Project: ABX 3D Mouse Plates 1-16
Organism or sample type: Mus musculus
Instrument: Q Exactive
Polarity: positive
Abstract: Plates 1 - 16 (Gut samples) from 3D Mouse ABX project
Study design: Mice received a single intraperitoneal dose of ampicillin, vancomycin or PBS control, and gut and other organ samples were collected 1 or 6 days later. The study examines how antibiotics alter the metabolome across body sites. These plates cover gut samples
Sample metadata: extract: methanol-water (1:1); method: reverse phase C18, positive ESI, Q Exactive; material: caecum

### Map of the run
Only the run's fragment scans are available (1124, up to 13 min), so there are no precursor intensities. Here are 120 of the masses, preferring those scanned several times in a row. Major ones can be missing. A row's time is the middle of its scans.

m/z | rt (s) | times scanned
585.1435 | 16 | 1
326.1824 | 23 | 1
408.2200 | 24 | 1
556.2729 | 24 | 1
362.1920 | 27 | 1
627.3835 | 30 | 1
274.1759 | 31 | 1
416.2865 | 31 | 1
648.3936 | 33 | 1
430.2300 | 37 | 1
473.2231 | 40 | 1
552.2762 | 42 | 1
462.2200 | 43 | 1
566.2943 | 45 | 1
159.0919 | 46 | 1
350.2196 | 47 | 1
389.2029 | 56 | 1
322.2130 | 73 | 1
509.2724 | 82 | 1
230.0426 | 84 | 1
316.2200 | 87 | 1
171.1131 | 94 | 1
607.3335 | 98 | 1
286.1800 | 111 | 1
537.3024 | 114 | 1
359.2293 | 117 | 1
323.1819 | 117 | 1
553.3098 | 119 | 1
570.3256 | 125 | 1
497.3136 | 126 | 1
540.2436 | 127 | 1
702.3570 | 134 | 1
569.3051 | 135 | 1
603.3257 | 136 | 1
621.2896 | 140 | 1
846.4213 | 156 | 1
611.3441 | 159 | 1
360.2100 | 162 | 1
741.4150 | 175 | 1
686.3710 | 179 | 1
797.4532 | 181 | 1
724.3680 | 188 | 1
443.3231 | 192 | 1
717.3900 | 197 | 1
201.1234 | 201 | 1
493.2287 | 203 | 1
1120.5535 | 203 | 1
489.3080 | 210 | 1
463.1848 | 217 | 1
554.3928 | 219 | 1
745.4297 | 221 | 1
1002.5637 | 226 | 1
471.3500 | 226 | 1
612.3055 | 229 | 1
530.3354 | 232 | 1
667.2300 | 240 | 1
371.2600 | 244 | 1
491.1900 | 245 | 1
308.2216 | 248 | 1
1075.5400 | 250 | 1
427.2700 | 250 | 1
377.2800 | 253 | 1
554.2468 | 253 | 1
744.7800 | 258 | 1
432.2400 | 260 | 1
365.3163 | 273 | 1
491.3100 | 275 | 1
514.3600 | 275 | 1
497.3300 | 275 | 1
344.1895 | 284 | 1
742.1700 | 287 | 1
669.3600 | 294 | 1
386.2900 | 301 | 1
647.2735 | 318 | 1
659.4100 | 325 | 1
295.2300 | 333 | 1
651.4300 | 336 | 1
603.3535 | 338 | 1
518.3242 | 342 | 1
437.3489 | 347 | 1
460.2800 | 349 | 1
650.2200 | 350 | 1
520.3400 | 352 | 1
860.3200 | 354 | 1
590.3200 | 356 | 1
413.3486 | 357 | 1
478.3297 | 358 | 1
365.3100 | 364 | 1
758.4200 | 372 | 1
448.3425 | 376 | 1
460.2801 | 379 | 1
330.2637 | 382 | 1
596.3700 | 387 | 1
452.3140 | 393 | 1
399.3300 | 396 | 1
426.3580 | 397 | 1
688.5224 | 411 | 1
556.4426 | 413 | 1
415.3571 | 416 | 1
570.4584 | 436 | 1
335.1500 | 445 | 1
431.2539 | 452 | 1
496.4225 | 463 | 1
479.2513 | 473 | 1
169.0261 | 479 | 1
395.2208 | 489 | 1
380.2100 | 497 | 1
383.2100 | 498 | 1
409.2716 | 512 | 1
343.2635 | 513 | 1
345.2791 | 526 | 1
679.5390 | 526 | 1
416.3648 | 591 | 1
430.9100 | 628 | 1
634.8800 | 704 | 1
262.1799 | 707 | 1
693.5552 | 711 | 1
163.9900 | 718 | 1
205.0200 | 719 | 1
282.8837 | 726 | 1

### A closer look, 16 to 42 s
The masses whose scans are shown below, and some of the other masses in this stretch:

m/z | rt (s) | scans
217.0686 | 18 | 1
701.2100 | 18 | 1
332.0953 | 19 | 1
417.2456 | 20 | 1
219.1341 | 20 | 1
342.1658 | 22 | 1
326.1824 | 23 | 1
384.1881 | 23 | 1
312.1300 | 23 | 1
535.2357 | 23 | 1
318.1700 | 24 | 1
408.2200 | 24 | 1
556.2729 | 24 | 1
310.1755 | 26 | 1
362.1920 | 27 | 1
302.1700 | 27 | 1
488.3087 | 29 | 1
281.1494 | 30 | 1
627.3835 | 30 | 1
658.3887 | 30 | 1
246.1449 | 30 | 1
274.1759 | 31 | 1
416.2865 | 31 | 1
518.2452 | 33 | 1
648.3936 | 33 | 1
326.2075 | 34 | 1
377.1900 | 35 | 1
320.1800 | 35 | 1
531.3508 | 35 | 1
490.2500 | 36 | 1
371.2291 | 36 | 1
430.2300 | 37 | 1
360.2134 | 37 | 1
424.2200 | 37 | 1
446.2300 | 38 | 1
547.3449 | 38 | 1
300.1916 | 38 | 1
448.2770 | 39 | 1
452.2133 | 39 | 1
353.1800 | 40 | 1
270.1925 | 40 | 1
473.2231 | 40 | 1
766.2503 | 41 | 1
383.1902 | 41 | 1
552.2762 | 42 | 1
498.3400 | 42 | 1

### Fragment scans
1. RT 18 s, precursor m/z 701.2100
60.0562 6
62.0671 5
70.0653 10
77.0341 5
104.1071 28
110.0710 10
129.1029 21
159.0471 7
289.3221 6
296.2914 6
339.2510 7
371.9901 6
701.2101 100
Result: Fragments with one fitting formula: 110.0710 C5H8N3+, 104.1071 C5H14NO+, 70.0653 C4H8N+. Possible markers: 110.0710 (histidine immonium), 104.1071 (choline), 70.0653 (proline immonium).

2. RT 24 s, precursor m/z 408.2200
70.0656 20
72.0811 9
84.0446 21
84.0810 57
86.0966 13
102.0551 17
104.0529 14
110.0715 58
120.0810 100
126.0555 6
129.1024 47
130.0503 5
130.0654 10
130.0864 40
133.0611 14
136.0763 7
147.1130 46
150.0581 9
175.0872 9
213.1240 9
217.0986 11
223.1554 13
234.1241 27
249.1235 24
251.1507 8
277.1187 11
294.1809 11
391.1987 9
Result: Fragments with one fitting formula: 147.1130 C6H15N2O2+, 136.0763 C8H10NO+, 130.0864 C6H12NO2+, 130.0654 C9H8N+, 130.0503 C5H8NO3+, 126.0555 C6H8NO2+, 120.0810 C8H10N+, 110.0715 C5H8N3+, 102.0551 C4H8NO2+, 86.0966 C5H12N+, 84.0810 C5H10N+, 84.0446 C4H6NO+, 72.0811 C4H10N+, 70.0656 C4H8N+. Possible markers: 120.0810 (phenylalanine immonium), 110.0715 (histidine immonium), 84.0810 (lysine or pipecolate immonium).

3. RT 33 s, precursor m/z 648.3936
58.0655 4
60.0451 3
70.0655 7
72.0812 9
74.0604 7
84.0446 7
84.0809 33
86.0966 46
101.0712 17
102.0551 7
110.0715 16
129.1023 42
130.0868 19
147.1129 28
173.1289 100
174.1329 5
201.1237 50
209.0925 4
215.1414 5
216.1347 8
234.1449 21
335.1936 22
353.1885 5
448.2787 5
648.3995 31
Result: Tentatively CC(C)CC(N)C(=O)NC(CC(C)C)C(=O)NC(C(=O)NC(CO)C(=O)NC(CO)C(=O)NC(CCCCN)C(=O)O)C(C)O or a related isomer (C28H53N7O10, [M+H]+). Likely class: Carboxylic acids and derivatives.
Peak formulas, by exact mass: 648.3995: C28H54N7O10+ (precursor); 335.1936: C13H27N4O6+; 234.1449: C9H20N3O4+; 216.1347: C9H18N3O3+; 201.1237: C9H17N2O3+; 173.1289: C8H17N2O2+; 147.1129: C6H15N2O2+; 130.0868: C6H12NO2+; 110.0715: C5H8N3+; 102.0551: C4H8NO2+; 101.0712: C4H9N2O+; 86.0966: C5H12N+; 84.0809: C5H10N+; 84.0446: C4H6NO+; 74.0604: C3H8NO+; 72.0812: C4H10N+; 70.0655: C4H8N+; 58.0655: C3H8N+

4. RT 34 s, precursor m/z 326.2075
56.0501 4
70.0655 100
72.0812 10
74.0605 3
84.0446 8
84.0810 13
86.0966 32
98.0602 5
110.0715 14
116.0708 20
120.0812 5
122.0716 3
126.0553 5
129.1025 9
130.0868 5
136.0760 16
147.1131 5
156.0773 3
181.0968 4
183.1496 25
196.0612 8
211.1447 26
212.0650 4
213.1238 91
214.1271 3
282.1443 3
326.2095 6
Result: Tentatively Ile-Pro-Pro, CCC(C)C(N)C(=O)N1CCCC1C(=O)N1CCCC1C(=O)O or a related isomer (C16H27N3O4, [M+H]+).
Peak formulas, by exact mass: 326.2095: C16H28N3O4+ (precursor); 213.1238: C10H17N2O3+; 211.1447: C11H19N2O2+; 196.0612: C9H10NO4+; 183.1496: C10H19N2O+; 147.1131: C6H15N2O2+; 136.0760: C8H10NO+; 130.0868: C6H12NO2+; 126.0553: C6H8NO2+; 120.0812: C8H10N+; 116.0708: C5H10NO2+; 110.0715: C5H8N3+; 98.0602: C5H8NO+; 86.0966: C5H12N+; 84.0810: C5H10N+; 84.0446: C4H6NO+; 72.0812: C4H10N+; 70.0655: C4H8N+

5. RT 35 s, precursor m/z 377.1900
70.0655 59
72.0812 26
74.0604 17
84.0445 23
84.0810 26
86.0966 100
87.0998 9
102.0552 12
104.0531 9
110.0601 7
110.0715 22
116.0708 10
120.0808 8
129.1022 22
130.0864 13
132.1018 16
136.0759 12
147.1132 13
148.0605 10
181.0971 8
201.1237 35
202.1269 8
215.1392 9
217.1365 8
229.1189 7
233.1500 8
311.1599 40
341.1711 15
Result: Fragments with one fitting formula: 147.1132 C6H15N2O2+, 136.0759 C8H10NO+, 130.0864 C6H12NO2+, 120.0808 C8H10N+, 116.0708 C5H10NO2+, 110.0715 C5H8N3+, 110.0601 C6H8NO+, 102.0552 C4H8NO2+, 86.0966 C5H12N+, 84.0810 C5H10N+, 84.0445 C4H6NO+, 74.0604 C3H8NO+, 72.0812 C4H10N+, 70.0655 C4H8N+. Possible markers: 110.0715 (histidine immonium), 86.0966 (leucine or isoleucine immonium), 84.0810 (lysine or pipecolate immonium).

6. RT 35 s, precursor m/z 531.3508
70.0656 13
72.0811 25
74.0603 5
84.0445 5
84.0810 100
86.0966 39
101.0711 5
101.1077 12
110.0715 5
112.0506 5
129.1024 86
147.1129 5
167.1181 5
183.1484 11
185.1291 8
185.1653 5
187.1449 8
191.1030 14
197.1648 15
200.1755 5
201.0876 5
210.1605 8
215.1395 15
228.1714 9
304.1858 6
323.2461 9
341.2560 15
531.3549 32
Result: Likely formula C24H46N6O7 ([M+H]+, ion C24H47N6O7+).
Peak formulas, by exact mass: 531.3549: C24H47N6O7+ (precursor); 341.2560: C17H33N4O3+; 228.1714: C11H22N3O2+; 215.1395: C10H19N2O3+; 210.1605: C11H20N3O+; 201.0876: C8H13N2O4+; 200.1755: C10H22N3O+; 197.1648: C11H21N2O+; 191.1030: C7H15N2O4+; 187.1449: C9H19N2O2+; 185.1653: C10H21N2O+; 185.1291: C9H17N2O2+; 167.1181: C9H15N2O+; 147.1129: C6H15N2O2+; 112.0506: C4H6N3O+; 110.0715: C5H8N3+; 101.1077: C5H13N2+; 101.0711: C4H9N2O+; 86.0966: C5H12N+; 84.0810: C5H10N+; 84.0445: C4H6NO+; 74.0603: C3H8NO+; 72.0811: C4H10N+; 70.0656: C4H8N+

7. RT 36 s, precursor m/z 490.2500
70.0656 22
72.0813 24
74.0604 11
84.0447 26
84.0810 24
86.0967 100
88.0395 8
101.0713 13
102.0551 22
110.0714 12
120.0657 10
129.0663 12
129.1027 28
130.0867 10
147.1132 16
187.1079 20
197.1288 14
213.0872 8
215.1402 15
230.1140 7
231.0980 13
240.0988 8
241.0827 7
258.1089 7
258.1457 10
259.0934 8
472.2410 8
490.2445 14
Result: Likely formula C20H35N5O9 ([M+H]+, ion C20H36N5O9+). A better scan would help confirm this.
Peak formulas, by exact mass: 472.2410: C20H34N5O8+ loss of H2O; 259.0934: C10H15N2O6+; 258.1457: C11H20N3O4+; 258.1089: C10H16N3O5+; 241.0827: C10H13N2O5+; 240.0988: C10H14N3O4+; 231.0980: C9H15N2O5+; 230.1140: C9H16N3O4+; 215.1402: C10H19N2O3+; 213.0872: C9H13N2O4+; 197.1288: C10H17N2O2+; 187.1079: C8H15N2O3+; 147.1132: C6H15N2O2+; 130.0867: C6H12NO2+; 129.0663: C5H9N2O2+; 120.0657: C4H10NO3+; 110.0714: C5H8N3+; 102.0551: C4H8NO2+; 101.0713: C4H9N2O+; 88.0395: C3H6NO2+; 86.0967: C5H12N+; 84.0810: C5H10N+; 84.0447: C4H6NO+; 74.0604: C3H8NO+; 72.0813: C4H10N+; 70.0656: C4H8N+

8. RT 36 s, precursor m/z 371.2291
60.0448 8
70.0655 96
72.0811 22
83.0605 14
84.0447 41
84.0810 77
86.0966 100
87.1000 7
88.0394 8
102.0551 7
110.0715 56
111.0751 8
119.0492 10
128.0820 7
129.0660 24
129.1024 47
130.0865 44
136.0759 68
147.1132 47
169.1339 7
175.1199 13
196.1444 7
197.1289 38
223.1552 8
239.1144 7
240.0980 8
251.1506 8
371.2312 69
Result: Best ion formula, uncertain: C17H31N4O5+.
Peak formulas, by exact mass: 371.2312: C17H31N4O5+ (precursor); 251.1506: C12H19N4O2+; 240.0980: C10H14N3O4+; 239.1144: C10H15N4O3+; 197.1289: C10H17N2O2+; 196.1444: C10H18N3O+; 175.1199: C6H15N4O2+; 169.1339: C9H17N2O+; 147.1132: C6H15N2O2+; 136.0759: C8H10NO+; 130.0865: C6H12NO2+; 129.0660: C5H9N2O2+; 128.0820: C5H10N3O+; 119.0492: C8H7O+; 110.0715: C5H8N3+; 102.0551: C4H8NO2+; 88.0394: C3H6NO2+; 86.0966: C5H12N+; 84.0810: C5H10N+; 84.0447: C4H6NO+; 83.0605: C4H7N2+; 72.0811: C4H10N+; 70.0655: C4H8N+; 60.0448: C2H6NO+

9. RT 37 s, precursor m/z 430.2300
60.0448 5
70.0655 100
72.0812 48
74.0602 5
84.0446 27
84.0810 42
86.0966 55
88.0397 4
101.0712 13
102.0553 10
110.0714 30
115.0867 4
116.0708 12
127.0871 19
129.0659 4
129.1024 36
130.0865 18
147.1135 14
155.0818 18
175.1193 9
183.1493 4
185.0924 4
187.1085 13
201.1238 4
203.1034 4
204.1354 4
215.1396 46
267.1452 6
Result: Best ion formula, uncertain: C18H32N5O7+.
Peak formulas, by exact mass: 215.1396: C10H19N2O3+; 204.1354: C8H18N3O3+; 187.1085: C8H15N2O3+; 175.1193: C6H15N4O2+; 155.0818: C7H11N2O2+; 147.1135: C6H15N2O2+; 130.0865: C6H12NO2+; 127.0871: C6H11N2O+; 116.0708: C5H10NO2+; 110.0714: C5H8N3+; 102.0553: C4H8NO2+; 101.0712: C4H9N2O+; 86.0966: C5H12N+; 84.0810: C5H10N+; 84.0446: C4H6NO+; 74.0602: C3H8NO+; 72.0812: C4H10N+; 70.0655: C4H8N+; 60.0448: C2H6NO+

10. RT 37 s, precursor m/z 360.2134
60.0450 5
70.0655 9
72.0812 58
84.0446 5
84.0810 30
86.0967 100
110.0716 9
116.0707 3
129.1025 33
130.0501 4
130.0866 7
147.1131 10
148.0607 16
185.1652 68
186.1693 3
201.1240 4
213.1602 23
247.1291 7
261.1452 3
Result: Likely formula C16H29N3O6 ([M+H]+, ion C16H30N3O6+). Likely class: Polypeptides.
Peak formulas, by exact mass: 247.1291: C10H19N2O5+; 213.1602: C11H21N2O2+; 185.1652: C10H21N2O+; 148.0607: C5H10NO4+; 147.1131: C6H15N2O2+; 130.0866: C6H12NO2+; 130.0501: C5H8NO3+; 110.0716: C5H8N3+; 86.0967: C5H12N+; 84.0810: C5H10N+; 84.0446: C4H6NO+; 72.0812: C4H10N+; 70.0655: C4H8N+; 60.0450: C2H6NO+
Chance of each structure for C16H29N3O6 [M+H]+: Val-Ile-Glu, CCC(C)C(NC(=O)C(N)C(C)C)C(=O)NC(CCC(=O)O)C(=O)O: 0.06; Leu-Val-Glu, CC(C)CC(N)C(=O)NC(C(=O)NC(CCC(=O)O)C(=O)O)C(C)C: 0.04; Ile-Val-Glu, CCC(C)C(N)C(=O)NC(C(=O)NC(CCC(=O)O)C(=O)O)C(C)C: 0.04; something else: 0.86

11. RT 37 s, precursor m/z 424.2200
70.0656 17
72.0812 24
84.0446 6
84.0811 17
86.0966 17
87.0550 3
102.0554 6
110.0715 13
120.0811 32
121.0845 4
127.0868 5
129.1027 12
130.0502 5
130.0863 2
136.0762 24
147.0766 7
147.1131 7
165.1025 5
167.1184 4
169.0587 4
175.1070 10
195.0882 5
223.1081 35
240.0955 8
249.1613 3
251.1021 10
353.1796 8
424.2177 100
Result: Formula candidates: C19H30N5O6+, score 0.11. Fragments with one fitting formula: 167.1184 C9H15N2O+, 165.1025 C9H13N2O+, 147.1131 C6H15N2O2+, 147.0766 C5H11N2O3+, 136.0762 C8H10NO+, 130.0863 C6H12NO2+, 130.0502 C5H8NO3+, 127.0868 C6H11N2O+, 120.0811 C8H10N+, 110.0715 C5H8N3+, 102.0554 C4H8NO2+, 87.0550 C3H7N2O+, 86.0966 C5H12N+, 84.0811 C5H10N+, 84.0446 C4H6NO+, 72.0812 C4H10N+, 70.0656 C4H8N+. Possible markers: 136.0762 (tyrosine immonium), 120.0811 (phenylalanine immonium), 110.0715 (histidine immonium).

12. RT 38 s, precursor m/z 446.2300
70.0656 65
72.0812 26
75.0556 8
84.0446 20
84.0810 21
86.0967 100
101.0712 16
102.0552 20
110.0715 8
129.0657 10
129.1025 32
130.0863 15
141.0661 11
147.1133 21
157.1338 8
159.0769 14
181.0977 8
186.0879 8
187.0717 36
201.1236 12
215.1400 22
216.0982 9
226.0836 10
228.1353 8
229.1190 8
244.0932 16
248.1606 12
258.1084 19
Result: Formula candidates: C23H32N3O6+, score 0.09. Fragments with one fitting formula: 159.0769 C6H11N2O3+, 157.1338 C8H17N2O+, 147.1133 C6H15N2O2+, 141.0661 C6H9N2O2+, 130.0863 C6H12NO2+, 129.0657 C5H9N2O2+, 110.0715 C5H8N3+, 102.0552 C4H8NO2+, 101.0712 C4H9N2O+, 86.0967 C5H12N+, 84.0810 C5H10N+, 84.0446 C4H6NO+, 75.0556 C2H7N2O+, 72.0812 C4H10N+, 70.0656 C4H8N+. Possible markers: 86.0967 (leucine or isoleucine immonium), 84.0810 (lysine or pipecolate immonium), 84.0446 (glutamate or glutamine fragment).

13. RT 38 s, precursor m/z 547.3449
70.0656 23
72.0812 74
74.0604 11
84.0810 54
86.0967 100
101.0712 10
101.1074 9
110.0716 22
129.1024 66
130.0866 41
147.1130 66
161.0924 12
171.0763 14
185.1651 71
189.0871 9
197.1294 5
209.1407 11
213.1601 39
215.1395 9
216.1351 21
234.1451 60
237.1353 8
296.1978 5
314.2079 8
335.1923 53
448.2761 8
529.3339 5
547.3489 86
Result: Likely formula C24H46N6O8 ([M+H]+, ion C24H47N6O8+).
Peak formulas, by exact mass: 547.3489: C24H47N6O8+ (precursor); 529.3339: C24H45N6O7+ loss of H2O; 448.2761: C19H38N5O7+ loss of C5H9NO; 335.1923: C13H27N4O6+; 314.2079: C15H28N3O4+; 296.1978: C15H26N3O3+; 237.1353: C11H17N4O2+; 234.1451: C9H20N3O4+; 216.1351: C9H18N3O3+; 215.1395: C10H19N2O3+; 213.1601: C11H21N2O2+; 209.1407: C10H17N4O+; 197.1294: C10H17N2O2+; 189.0871: C7H13N2O4+; 185.1651: C10H21N2O+; 171.0763: C7H11N2O3+; 161.0924: C6H13N2O3+; 147.1130: C6H15N2O2+; 130.0866: C6H12NO2+; 110.0716: C5H8N3+; 101.1074: C5H13N2+; 101.0712: C4H9N2O+; 86.0967: C5H12N+; 84.0810: C5H10N+; 74.0604: C3H8NO+; 72.0812: C4H10N+; 70.0656: C4H8N+

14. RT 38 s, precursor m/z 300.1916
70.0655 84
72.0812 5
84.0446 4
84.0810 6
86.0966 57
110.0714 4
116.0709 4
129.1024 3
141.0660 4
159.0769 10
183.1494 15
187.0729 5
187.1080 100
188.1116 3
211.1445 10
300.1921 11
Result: Likely formula C14H25N3O4 ([M+H]+, ion C14H26N3O4+). Likely class: Carboxylic acids and derivatives.
Peak formulas, by exact mass: 300.1921: C14H26N3O4+ (precursor); 211.1445: C11H19N2O2+ loss of C3H7NO2; 187.1080: C8H15N2O3+; 183.1494: C10H19N2O+; 159.0769: C6H11N2O3+; 116.0709: C5H10NO2+; 86.0966: C5H12N+; 84.0810: C5H10N+; 72.0812: C4H10N+; 70.0655: C4H8N+
Chance of each structure for C14H25N3O4 [M+H]+: Ile-Pro-Ala, CCC(C)C(N)C(=O)N1CCCC1C(=O)NC(C)C(=O)O: 0.16; Leu-Pro-Ala, CC(C)CC(N)C(=O)N1CCCC1C(=O)NC(C)C(=O)O: 0.11; something else: 0.73

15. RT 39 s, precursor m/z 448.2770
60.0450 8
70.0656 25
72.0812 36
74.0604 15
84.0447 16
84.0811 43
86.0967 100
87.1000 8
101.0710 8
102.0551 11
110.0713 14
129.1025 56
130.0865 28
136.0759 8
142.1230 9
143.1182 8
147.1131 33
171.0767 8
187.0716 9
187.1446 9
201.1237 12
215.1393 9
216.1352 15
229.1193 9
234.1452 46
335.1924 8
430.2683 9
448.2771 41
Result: Likely formula C19H37N5O7 ([M+H]+, ion C19H38N5O7+). Likely class: Polypeptides.
Peak formulas, by exact mass: 448.2771: C19H38N5O7+ (precursor); 430.2683: C19H36N5O6+ loss of H2O; 335.1924: C13H27N4O6+; 234.1452: C9H20N3O4+; 229.1193: C10H17N2O4+; 216.1352: C9H18N3O3+; 215.1393: C10H19N2O3+; 201.1237: C9H17N2O3+; 187.1446: C9H19N2O2+; 187.0716: C7H11N2O4+; 171.0767: C7H11N2O3+; 147.1131: C6H15N2O2+; 143.1182: C7H15N2O+; 142.1230: C8H16NO+; 136.0759: C8H10NO+; 130.0865: C6H12NO2+; 110.0713: C5H8N3+; 102.0551: C4H8NO2+; 101.0710: C4H9N2O+; 86.0967: C5H12N+; 84.0811: C5H10N+; 84.0447: C4H6NO+; 74.0604: C3H8NO+; 72.0812: C4H10N+; 70.0656: C4H8N+; 60.0450: C2H6NO+
Chance of each structure for C19H37N5O7 [M+H]+: CC(C)CC(N)C(=O)NC(C(=O)NC(CO)C(=O)NC(CCCCN)C(=O)O)C(C)O (in silico): 0.10; CCC(C)C(N)C(=O)NC(C(=O)NC(CO)C(=O)NC(CCCCN)C(=O)O)C(C)O (in silico): 0.08; something else: 0.82

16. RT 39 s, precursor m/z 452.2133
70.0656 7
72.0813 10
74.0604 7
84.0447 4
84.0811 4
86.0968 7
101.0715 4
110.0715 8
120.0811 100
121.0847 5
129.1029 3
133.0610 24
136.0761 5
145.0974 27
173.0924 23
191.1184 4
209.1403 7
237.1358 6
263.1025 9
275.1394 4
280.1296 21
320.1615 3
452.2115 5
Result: Best ion formula, uncertain: C20H30N5O7+. This ion alone may not settle the call.
Peak formulas, by exact mass: 452.2115: C20H30N5O7+ (precursor); 280.1296: C13H18N3O4+; 263.1025: C13H15N2O4+; 237.1358: C11H17N4O2+; 209.1403: C10H17N4O+; 191.1184: C11H15N2O+; 173.0924: C7H13N2O3+; 145.0974: C6H13N2O2+; 136.0761: C8H10NO+; 133.0610: C4H9N2O3+; 120.0811: C8H10N+; 110.0715: C5H8N3+; 101.0715: C4H9N2O+; 86.0968: C5H12N+; 84.0447: C4H6NO+; 74.0604: C3H8NO+; 72.0813: C4H10N+; 70.0656: C4H8N+

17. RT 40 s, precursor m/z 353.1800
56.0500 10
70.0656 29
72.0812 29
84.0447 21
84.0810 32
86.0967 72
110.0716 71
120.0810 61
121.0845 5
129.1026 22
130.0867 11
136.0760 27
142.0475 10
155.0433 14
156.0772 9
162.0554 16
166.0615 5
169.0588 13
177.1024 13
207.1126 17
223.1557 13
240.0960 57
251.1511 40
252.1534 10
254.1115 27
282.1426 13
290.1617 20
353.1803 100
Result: Best ion formula, uncertain: C11H25N6O7+. May be an in-source fragment.
Peak formulas, by exact mass: 353.1803: C11H25N6O7+ (precursor); 207.1126: C9H13N5O+•; 166.0615: C7H8N3O2+; 156.0772: C6H10N3O2+; 136.0760: C8H10NO+; 130.0867: C6H12NO2+; 120.0810: C8H10N+; 110.0716: C5H8N3+; 86.0967: C5H12N+; 84.0810: C5H10N+; 84.0447: C4H6NO+; 72.0812: C4H10N+; 70.0656: C4H8N+; 56.0500: C3H6N+

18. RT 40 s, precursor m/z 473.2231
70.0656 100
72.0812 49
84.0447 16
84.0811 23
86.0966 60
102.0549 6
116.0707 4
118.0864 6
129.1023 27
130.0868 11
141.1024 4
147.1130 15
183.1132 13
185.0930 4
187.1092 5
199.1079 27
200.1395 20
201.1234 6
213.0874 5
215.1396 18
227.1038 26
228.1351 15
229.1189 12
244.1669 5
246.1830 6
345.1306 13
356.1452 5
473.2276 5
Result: Likely formula C20H32N4O9 ([M+H]+, ion C20H33N4O9+).
Peak formulas, by exact mass: 473.2276: C20H33N4O9+ (precursor); 356.1452: C15H22N3O7+; 345.1306: C14H21N2O8+; 244.1669: C11H22N3O3+; 229.1189: C10H17N2O4+; 228.1351: C10H18N3O3+; 227.1038: C10H15N2O4+; 215.1396: C10H19N2O3+; 213.0874: C9H13N2O4+; 201.1234: C9H17N2O3+; 200.1395: C9H18N3O2+; 199.1079: C9H15N2O3+; 185.0930: C8H13N2O3+; 183.1132: C9H15N2O2+; 147.1130: C6H15N2O2+; 141.1024: C7H13N2O+; 130.0868: C6H12NO2+; 118.0864: C5H12NO2+; 116.0707: C5H10NO2+; 102.0549: C4H8NO2+; 86.0966: C5H12N+; 84.0811: C5H10N+; 84.0447: C4H6NO+; 72.0812: C4H10N+; 70.0656: C4H8N+
Chance of each structure for C20H32N4O9 [M+H]+: CC(C)C(NC(=O)C(CCC(=O)O)NC(=O)C(CCC(=O)O)NC(=O)C1CCCN1)C(=O)O (in silico): 0.12; something else: 0.88

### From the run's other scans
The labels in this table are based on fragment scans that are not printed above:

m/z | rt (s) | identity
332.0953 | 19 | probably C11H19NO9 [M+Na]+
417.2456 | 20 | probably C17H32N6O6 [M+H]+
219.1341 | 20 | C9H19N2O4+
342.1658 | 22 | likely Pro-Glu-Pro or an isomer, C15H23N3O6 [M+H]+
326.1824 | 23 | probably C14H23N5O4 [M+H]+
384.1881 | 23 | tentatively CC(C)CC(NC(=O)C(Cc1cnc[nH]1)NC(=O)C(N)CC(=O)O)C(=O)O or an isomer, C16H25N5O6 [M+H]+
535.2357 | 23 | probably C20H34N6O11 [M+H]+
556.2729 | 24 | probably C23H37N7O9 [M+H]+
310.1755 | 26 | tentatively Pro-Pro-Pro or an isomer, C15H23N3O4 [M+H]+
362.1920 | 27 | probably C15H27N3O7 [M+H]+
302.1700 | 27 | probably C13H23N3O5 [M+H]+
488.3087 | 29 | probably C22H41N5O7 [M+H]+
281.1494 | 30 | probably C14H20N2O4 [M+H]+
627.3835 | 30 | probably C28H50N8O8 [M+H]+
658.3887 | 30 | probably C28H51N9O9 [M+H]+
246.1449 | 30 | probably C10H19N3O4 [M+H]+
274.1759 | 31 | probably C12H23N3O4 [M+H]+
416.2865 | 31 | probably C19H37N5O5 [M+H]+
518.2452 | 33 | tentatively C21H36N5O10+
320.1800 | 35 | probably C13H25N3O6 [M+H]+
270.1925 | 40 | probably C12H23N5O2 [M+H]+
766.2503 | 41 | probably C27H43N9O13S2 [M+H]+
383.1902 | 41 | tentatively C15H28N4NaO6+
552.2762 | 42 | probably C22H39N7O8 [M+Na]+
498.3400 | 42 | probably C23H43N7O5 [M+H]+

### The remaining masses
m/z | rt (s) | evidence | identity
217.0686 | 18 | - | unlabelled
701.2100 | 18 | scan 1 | unlabelled
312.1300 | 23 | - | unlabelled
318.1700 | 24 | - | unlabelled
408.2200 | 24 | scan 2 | unlabelled
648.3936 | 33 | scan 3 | tentatively CC(C)CC(N)C(=O)NC(CC(C)C)C(=O)NC(C(=O)NC(CO)C(=O)NC(CO)C(=O)NC(CCCCN)C(=O)O)C(C)O or an isomer, C28H53N7O10 [M+H]+
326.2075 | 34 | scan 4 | tentatively Ile-Pro-Pro or an isomer, C16H27N3O4 [M+H]+
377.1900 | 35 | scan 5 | unlabelled
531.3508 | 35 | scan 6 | probably C24H46N6O7 [M+H]+
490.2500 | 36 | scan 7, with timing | probably [M+NH4]+ of the molecule that gives 473.2231 (C20H32N4O9)
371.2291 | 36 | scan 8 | tentatively C17H31N4O5+
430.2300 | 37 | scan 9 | tentatively C18H32N5O7+
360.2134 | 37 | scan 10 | probably C16H29N3O6 [M+H]+
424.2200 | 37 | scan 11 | unlabelled
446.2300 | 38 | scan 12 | unlabelled
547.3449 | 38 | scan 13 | probably C24H46N6O8 [M+H]+
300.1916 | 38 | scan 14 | probably C14H25N3O4 [M+H]+
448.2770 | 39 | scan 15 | probably C19H37N5O7 [M+H]+
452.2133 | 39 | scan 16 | tentatively C20H30N5O7+
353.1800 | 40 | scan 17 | tentatively C11H25N6O7+
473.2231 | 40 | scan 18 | probably C20H32N4O9 [M+H]+

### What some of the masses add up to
- At 40 s, 2 masses probably come from one molecule, C20H32N4O9: 473.2231 [M+H]+ and 490.2500 [M+NH4]+.